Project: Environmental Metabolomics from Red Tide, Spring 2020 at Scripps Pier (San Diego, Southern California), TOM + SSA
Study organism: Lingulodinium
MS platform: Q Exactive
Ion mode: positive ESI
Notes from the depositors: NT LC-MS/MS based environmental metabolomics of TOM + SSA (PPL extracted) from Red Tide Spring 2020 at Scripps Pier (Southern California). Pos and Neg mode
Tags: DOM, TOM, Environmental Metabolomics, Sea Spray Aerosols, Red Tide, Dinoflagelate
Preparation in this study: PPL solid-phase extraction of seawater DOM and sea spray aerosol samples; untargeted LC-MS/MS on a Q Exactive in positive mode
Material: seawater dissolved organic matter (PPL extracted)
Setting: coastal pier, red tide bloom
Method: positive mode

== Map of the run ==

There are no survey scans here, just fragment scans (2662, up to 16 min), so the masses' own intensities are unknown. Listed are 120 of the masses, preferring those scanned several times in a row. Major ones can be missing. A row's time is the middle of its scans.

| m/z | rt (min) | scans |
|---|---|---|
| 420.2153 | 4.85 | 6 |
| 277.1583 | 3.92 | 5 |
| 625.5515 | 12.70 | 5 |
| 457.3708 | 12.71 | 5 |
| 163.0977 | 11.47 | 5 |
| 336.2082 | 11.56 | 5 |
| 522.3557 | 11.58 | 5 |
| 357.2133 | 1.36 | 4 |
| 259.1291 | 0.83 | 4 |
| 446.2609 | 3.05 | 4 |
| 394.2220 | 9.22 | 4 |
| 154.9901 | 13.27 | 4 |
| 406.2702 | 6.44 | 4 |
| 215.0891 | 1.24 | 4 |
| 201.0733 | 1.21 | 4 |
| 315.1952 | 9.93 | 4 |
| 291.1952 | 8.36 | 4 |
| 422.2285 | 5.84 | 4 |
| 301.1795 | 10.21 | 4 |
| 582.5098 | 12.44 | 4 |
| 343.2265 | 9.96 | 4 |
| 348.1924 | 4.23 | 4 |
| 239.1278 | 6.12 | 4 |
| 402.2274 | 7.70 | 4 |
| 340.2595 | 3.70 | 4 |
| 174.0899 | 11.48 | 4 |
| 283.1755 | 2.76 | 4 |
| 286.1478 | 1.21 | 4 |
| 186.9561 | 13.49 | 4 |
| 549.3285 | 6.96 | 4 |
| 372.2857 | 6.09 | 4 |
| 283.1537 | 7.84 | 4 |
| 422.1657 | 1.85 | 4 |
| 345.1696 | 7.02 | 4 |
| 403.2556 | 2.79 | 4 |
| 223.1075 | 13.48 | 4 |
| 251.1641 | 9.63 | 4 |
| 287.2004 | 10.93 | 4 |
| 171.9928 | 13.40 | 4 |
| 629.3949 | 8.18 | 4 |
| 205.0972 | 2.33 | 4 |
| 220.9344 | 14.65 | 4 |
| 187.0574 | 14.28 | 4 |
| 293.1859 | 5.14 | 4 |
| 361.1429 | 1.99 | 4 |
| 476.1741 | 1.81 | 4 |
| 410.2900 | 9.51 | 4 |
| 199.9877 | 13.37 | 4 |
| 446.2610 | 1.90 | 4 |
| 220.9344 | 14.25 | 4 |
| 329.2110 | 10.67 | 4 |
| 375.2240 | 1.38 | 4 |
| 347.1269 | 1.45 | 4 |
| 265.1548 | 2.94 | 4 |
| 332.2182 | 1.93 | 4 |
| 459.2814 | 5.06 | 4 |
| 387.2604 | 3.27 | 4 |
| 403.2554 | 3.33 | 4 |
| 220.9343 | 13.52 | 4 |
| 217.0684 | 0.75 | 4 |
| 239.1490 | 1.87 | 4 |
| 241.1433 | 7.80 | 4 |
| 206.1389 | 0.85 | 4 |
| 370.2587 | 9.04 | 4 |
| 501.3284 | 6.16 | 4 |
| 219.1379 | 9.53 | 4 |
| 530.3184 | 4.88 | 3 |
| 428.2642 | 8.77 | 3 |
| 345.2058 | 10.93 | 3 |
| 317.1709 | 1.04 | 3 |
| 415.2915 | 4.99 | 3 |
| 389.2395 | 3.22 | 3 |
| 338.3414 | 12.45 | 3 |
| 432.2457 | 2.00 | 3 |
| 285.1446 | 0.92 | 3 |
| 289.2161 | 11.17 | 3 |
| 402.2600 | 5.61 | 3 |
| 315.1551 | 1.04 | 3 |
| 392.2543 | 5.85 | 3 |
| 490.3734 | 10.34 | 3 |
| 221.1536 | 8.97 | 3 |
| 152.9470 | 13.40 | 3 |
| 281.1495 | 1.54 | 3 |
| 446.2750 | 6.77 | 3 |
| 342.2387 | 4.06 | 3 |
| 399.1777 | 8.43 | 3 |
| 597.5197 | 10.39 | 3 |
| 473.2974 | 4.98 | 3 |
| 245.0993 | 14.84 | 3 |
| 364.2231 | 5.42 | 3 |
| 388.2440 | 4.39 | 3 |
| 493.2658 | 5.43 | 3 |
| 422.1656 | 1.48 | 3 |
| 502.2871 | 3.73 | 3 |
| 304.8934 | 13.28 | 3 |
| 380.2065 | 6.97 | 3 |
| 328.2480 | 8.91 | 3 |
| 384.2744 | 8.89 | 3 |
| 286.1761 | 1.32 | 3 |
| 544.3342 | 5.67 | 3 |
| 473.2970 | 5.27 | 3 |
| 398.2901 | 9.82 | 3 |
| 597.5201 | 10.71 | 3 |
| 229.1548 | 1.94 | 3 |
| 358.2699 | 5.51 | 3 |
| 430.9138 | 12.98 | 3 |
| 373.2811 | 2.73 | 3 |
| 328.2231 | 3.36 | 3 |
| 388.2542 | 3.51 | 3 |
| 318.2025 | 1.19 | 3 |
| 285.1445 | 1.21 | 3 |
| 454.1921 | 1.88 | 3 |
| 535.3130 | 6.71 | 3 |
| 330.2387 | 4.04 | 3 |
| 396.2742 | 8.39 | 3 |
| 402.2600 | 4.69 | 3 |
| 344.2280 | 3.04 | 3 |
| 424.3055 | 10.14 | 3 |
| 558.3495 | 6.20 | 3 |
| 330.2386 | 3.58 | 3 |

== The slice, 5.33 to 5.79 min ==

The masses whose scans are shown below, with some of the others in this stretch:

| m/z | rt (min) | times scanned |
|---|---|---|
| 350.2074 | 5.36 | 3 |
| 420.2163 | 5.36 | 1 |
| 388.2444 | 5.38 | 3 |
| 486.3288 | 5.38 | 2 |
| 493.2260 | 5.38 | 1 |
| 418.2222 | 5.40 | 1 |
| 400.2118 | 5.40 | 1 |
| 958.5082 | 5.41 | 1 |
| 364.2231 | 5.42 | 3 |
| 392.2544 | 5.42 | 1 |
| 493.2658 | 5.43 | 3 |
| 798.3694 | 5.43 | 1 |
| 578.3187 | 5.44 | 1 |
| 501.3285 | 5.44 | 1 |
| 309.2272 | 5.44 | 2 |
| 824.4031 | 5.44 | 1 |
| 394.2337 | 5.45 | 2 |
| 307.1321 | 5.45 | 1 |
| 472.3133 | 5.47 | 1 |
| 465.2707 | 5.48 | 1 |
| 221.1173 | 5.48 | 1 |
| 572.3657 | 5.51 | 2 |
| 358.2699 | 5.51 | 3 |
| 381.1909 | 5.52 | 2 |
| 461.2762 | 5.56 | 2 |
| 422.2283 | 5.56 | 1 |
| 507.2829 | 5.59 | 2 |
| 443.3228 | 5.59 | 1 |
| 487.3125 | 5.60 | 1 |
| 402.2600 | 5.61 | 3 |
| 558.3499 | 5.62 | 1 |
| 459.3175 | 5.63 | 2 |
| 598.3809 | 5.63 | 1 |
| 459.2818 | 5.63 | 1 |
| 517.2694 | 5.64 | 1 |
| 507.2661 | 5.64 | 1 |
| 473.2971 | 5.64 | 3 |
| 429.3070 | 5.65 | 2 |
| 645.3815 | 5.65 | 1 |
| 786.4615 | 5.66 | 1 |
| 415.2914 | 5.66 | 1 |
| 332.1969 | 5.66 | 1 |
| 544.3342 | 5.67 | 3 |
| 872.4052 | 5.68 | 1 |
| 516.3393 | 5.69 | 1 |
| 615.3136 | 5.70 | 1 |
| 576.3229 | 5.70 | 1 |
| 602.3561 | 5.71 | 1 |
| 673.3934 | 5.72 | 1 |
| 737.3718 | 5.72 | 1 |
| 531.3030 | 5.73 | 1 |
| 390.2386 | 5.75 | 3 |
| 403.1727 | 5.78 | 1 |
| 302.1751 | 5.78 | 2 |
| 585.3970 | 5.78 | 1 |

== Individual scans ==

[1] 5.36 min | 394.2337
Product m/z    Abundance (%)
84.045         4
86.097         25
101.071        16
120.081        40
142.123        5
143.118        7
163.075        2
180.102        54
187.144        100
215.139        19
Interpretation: C20H32N3O5+; most likely C20H31N3O5 as [M+H]+. No structure assigned. Confidence 1.00.
Structure candidates for C20H31N3O5 [M+H]+, most likely first: COC(=O)C(Cc1ccccc1)NC(=O)C(CC(C)C)NC(=O)C(N)C(C)O (in silico) 12% | CCC(C)C(NC(=O)C(N)C(C)O)C(=O)NC(Cc1ccccc1)C(=O)OC (in silico) 5% | not listed 83%

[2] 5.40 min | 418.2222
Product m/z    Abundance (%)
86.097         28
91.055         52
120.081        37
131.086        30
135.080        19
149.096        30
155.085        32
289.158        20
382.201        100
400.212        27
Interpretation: Ion formula C23H32NO6+; adduct and structure open. Confidence 0.99.

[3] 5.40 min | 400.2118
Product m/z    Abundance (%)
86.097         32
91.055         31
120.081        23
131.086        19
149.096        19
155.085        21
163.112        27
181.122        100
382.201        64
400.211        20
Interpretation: Ion formula probably C23H30NO5+. Confidence 0.82.

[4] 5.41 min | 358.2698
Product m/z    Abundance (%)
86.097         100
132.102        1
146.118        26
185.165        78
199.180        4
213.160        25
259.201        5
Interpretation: C18H36N3O4+; most likely C18H35N3O4 as [M+H]+. No structure assigned. Confidence 0.98. Likely class: Polypeptides.

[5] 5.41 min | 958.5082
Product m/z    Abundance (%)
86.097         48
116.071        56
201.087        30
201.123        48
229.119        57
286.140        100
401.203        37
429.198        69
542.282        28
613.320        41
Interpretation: Low-mass fragments fit 116.071 C5H10NO2+, 86.097 C5H12N+. Commonly read as 86.097 (leucine or isoleucine immonium), though other structures fit.

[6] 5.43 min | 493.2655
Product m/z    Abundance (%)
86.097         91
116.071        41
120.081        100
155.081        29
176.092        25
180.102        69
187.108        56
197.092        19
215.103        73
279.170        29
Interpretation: Ion formula probably C24H37N4O7+. Confidence 0.51.

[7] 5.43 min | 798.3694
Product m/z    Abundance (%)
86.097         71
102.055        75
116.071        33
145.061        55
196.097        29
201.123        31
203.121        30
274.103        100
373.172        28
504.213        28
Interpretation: Low-mass fragments fit 145.061 C5H9N2O3+, 116.071 C5H10NO2+, 102.055 C4H8NO2+, 86.097 C5H12N+. Commonly read as 86.097 (leucine or isoleucine immonium), though other structures fit.

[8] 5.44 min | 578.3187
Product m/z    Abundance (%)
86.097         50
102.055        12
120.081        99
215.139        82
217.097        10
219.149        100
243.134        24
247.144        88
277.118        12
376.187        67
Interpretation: C28H44N5O8+; most likely C28H43N5O8 as [M+H]+. No structure assigned. Confidence 0.95.

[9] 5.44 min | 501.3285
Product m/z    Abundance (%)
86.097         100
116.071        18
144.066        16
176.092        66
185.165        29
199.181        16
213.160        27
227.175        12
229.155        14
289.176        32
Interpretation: Ion formula probably C24H45N4O7+. Confidence 0.65.

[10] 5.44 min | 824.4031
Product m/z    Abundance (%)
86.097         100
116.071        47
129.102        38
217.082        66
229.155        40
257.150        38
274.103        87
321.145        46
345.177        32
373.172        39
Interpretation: Low-mass fragments fit 129.102 C6H13N2O+, 116.071 C5H10NO2+, 86.097 C5H12N+. Commonly read as 86.097 (leucine or isoleucine immonium), though other structures fit.

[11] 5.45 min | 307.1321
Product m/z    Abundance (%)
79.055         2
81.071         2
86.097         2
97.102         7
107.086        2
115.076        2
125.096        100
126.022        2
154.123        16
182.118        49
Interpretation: C12H23N2O5S+; most likely C12H22N2O5S as [M+H]+. No structure assigned. Confidence 0.98.
Structure candidates for C12H22N2O5S [M+H]+, most likely first: CCCCCC=CC(=O)NCC(=O)NCCS(=O)(=O)O (in silico) 18% | not listed 82%

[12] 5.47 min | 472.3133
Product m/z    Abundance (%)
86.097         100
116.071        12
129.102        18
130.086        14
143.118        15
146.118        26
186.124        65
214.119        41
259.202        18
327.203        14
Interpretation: C22H42N5O6+; most likely C22H41N5O6 as [M+H]+. No structure assigned. This scan alone may not settle the call. Confidence 0.87.

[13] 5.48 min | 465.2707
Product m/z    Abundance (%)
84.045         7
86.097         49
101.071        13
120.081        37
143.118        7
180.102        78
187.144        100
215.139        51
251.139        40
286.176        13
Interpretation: Low-mass fragments fit 143.118 C7H15N2O+, 101.071 C4H9N2O+, 86.097 C5H12N+, 84.045 C4H6NO+. Commonly read as 86.097 (leucine or isoleucine immonium), though other structures fit. Formula candidates: C23H37N4O6+ 0.34.

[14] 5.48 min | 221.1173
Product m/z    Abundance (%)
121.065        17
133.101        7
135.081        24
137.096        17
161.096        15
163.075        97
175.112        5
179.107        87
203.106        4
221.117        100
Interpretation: Ion formula C13H17O3+; adduct and structure open. Confidence 1.00.

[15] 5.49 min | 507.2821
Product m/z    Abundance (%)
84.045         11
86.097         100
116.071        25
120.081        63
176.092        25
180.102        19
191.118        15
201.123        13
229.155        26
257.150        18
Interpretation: C25H39N4O7+; most likely C25H38N4O7 as [M+H]+. No structure assigned. This scan alone may not settle the call. Confidence 0.88.

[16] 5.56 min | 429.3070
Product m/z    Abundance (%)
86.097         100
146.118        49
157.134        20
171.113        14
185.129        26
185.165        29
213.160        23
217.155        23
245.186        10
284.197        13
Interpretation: C21H41N4O5+; most likely C21H40N4O5 as [M+H]+. No structure assigned. Confidence 0.87.

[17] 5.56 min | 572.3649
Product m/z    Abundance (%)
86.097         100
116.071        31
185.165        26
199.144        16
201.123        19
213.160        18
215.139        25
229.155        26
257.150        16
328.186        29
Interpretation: C27H50N5O8+; most likely C27H49N5O8 as [M+H]+. No structure assigned. This scan alone may not settle the call. Confidence 0.79.

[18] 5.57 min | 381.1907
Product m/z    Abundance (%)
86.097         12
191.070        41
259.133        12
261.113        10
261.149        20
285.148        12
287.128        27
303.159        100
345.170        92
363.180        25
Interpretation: Ion C20H29O7+; neutral C20H28O7, RDBE 7; structure open.

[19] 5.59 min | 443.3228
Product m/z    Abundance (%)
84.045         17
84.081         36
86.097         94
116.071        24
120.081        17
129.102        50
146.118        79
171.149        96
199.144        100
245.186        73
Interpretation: C22H43N4O5+; most likely C22H42N4O5 as [M+H]+. No structure assigned. Confidence 0.99.

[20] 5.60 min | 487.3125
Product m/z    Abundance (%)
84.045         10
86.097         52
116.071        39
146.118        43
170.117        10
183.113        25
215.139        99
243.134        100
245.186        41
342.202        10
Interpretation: C23H43N4O7+; most likely C23H42N4O7 as [M+H]+. No structure assigned. Confidence 0.92.

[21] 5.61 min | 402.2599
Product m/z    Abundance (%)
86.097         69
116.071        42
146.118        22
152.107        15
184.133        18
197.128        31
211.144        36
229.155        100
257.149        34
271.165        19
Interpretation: C19H36N3O6+; most likely C19H35N3O6 as [M+H]+. No structure assigned. Confidence 1.00.

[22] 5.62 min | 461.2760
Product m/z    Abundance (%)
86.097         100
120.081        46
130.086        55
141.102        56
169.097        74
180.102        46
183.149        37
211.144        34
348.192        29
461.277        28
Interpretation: C24H37N4O5+; most likely C24H36N4O5 as [M+H]+. No structure assigned. Confidence 0.93. Likely class: Polypeptides.
Structure candidates for C24H36N4O5 [M+H]+, most likely first: COC(=O)C(Cc1ccccc1)NC(=O)C(C)NC(=O)C1CCCN1C(=O)C(N)CC(C)C (in silico) 10% | CCC(C)C(N)C(=O)N1CCCC1C(=O)NC(C)C(=O)NC(Cc1ccccc1)C(=O)OC (in silico) 5% | not listed 85%

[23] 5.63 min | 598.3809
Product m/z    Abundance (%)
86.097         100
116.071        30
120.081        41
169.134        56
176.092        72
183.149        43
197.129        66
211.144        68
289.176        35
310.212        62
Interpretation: C29H52N5O8+; most likely C29H51N5O8 as [M+H]+. No structure assigned. Confidence 0.98.

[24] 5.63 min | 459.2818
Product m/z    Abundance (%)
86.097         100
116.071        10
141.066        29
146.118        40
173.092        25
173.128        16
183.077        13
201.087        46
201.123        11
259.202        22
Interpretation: C21H39N4O7+; most likely C21H38N4O7 as [M+H]+. No structure assigned. Confidence 0.94.

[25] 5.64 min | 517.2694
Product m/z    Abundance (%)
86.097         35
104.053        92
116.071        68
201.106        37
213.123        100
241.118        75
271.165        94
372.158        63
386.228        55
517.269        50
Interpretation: Ion formula probably C23H41N4O7S+. Confidence 0.61.

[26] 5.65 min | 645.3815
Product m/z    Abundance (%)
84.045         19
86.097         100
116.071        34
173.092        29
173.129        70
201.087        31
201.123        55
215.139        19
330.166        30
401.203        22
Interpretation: C29H53N6O10+; most likely C29H52N6O10 as [M+H]+. No structure assigned. Confidence 0.98.

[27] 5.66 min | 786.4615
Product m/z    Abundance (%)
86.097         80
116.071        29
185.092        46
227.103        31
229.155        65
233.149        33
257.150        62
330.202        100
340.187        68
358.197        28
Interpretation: Low-mass fragments fit 116.071 C5H10NO2+, 86.097 C5H12N+. Commonly read as 86.097 (leucine or isoleucine immonium), though other structures fit.

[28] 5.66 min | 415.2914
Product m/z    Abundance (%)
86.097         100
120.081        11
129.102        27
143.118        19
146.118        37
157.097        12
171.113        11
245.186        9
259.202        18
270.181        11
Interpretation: C20H39N4O5+; most likely C20H38N4O5 as [M+H]+. No structure assigned. Confidence 0.91.

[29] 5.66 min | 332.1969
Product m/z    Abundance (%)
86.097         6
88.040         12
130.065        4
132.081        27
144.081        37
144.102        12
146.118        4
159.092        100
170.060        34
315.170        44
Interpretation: Neutral losses: NH3 to 315.170. [M+H]+ of C18H25N3O3; probably COC(=O)C(CC(C)C)NC(=O)C(N)Cc1c[nH]c2ccccc12 or a near isomer. Confidence 0.74. Likely class: Carboxylic acids and derivatives.

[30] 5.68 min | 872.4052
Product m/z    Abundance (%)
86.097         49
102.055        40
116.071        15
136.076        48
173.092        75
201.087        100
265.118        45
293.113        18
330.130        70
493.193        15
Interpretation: Low-mass fragments fit 173.092 C7H13N2O3+, 136.076 C8H10NO+, 116.071 C5H10NO2+, 102.055 C4H8NO2+, 86.097 C5H12N+. Commonly read as 136.076 (tyrosine immonium), 86.097 (leucine or isoleucine immonium), though other structures fit.

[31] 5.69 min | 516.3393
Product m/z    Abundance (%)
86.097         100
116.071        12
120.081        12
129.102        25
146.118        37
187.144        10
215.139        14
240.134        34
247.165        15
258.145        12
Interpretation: C24H46N5O7+; most likely C24H45N5O7 as [M+H]+. No structure assigned. Confidence 0.78.

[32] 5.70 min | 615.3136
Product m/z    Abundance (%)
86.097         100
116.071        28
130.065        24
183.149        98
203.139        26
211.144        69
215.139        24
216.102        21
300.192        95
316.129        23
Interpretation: C30H43N6O8+; most likely C30H42N6O8 as [M+H]+. No structure assigned. Confidence 0.98.

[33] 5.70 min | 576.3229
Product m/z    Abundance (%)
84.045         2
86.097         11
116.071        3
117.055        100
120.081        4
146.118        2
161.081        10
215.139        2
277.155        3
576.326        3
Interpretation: C24H50NO14+; most likely C24H46O14 as [M+NH4]+. No structure assigned. Confidence 0.97.
Structure candidates for C24H46O14 [M+NH4]+, most likely first: COC(=O)COCCOCCOCCOCCOCCOCCOCCOCCOCCOCC(=O)OC 50% | O=C(O)CCOCCOCCOCCOCCOCCOCCOCCOCCOCCOCCC(=O)O 17% | not listed 33%

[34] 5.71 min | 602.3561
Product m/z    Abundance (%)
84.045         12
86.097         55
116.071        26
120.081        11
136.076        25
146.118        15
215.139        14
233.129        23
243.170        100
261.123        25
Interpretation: Low-mass fragments fit 146.118 C7H16NO2+, 136.076 C8H10NO+, 116.071 C5H10NO2+, 86.097 C5H12N+, 84.045 C4H6NO+. Commonly read as 136.076 (tyrosine immonium), 86.097 (leucine or isoleucine immonium), though other structures fit.

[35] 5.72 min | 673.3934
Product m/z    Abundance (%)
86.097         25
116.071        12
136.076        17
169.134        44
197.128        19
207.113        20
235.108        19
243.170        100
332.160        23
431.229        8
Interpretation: Low-mass fragments fit 169.134 C9H17N2O+, 136.076 C8H10NO+, 116.071 C5H10NO2+, 86.097 C5H12N+. Commonly read as 136.076 (tyrosine immonium), 86.097 (leucine or isoleucine immonium), though other structures fit.

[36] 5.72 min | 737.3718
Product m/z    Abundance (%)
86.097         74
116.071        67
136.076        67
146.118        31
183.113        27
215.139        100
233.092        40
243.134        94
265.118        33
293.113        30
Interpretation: Ion formula probably C34H53N6O12+. Confidence 0.56.

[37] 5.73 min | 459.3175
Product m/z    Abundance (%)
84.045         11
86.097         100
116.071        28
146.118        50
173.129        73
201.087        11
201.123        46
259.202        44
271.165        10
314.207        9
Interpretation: C22H43N4O6+; most likely C22H42N4O6 as [M+H]+. No structure assigned. Confidence 0.99. Likely class: Polypeptides.

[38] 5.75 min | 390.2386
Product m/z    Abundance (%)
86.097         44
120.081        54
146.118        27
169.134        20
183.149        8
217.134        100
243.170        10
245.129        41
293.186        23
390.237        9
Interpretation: C21H32N3O4+; most likely C21H31N3O4 as [M+H]+. No structure assigned. This scan alone may not settle the call. Confidence 0.89.

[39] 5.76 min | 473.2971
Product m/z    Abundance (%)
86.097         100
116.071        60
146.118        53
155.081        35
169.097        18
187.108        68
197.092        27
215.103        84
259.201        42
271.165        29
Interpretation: C22H41N4O7+; most likely C22H40N4O7 as [M+H]+. No structure assigned. Confidence 0.95. Likely class: Polypeptides.

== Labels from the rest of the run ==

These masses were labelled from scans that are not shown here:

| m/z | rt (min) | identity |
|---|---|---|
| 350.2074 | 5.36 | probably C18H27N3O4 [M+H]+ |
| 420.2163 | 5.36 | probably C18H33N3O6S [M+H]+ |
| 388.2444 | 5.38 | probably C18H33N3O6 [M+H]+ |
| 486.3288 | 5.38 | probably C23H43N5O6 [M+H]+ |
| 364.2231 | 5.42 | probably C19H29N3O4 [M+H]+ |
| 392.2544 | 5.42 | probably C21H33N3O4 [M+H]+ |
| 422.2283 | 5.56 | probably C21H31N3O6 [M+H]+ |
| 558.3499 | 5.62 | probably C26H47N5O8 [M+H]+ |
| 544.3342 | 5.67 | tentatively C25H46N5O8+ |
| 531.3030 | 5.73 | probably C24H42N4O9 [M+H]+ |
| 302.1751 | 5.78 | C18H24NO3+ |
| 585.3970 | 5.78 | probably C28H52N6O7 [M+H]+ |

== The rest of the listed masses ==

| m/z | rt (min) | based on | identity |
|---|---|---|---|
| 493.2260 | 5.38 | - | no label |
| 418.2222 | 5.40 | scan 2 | C23H32NO6+ |
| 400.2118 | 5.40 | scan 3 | tentatively C23H30NO5+ |
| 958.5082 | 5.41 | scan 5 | no label |
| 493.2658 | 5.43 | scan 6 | tentatively C24H37N4O7+ |
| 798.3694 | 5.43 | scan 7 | no label |
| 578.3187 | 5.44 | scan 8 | probably C28H43N5O8 [M+H]+ |
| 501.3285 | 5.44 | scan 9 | tentatively C24H45N4O7+ |
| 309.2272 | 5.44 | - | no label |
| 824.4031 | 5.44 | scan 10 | no label |
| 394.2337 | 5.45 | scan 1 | probably C20H31N3O5 [M+H]+ |
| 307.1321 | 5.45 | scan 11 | probably C12H22N2O5S [M+H]+ |
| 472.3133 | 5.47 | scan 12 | probably C22H41N5O6 [M+H]+ |
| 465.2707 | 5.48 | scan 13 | no label |
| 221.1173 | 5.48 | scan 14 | C13H17O3+ |
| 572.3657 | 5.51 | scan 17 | probably C27H49N5O8 [M+H]+ |
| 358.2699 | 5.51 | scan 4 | probably C18H35N3O4 [M+H]+ |
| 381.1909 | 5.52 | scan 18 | C20H29O7+ |
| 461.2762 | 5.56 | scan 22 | probably C24H36N4O5 [M+H]+ |
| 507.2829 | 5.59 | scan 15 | probably C25H38N4O7 [M+H]+ |
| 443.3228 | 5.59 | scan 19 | probably C22H42N4O5 [M+H]+ |
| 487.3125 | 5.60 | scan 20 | probably C23H42N4O7 [M+H]+ |
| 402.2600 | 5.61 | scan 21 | probably C19H35N3O6 [M+H]+ |
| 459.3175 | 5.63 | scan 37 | probably C22H42N4O6 [M+H]+ |
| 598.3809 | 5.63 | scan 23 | probably C29H51N5O8 [M+H]+ |
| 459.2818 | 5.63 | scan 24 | probably C21H38N4O7 [M+H]+ |
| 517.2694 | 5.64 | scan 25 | tentatively C23H41N4O7S+ |
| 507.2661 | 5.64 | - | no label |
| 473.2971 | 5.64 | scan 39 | probably C22H40N4O7 [M+H]+ |
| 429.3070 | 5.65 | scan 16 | probably C21H40N4O5 [M+H]+ |
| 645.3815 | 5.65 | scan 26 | probably C29H52N6O10 [M+H]+ |
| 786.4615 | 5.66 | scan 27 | no label |
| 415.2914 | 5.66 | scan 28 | probably C20H38N4O5 [M+H]+ |
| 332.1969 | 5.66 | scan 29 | likely COC(=O)C(CC(C)C)NC(=O)C(N)Cc1c[nH]c2ccccc12 or an isomer, C18H25N3O3 [M+H]+ |
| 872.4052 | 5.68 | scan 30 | no label |
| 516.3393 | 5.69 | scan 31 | probably C24H45N5O7 [M+H]+ |
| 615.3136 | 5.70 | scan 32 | probably C30H42N6O8 [M+H]+ |
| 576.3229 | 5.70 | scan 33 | probably C24H46O14 [M+NH4]+ |
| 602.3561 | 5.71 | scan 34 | no label |
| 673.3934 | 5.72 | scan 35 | no label |
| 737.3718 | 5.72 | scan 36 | tentatively C34H53N6O12+ |
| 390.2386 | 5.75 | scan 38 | probably C21H31N3O4 [M+H]+ |
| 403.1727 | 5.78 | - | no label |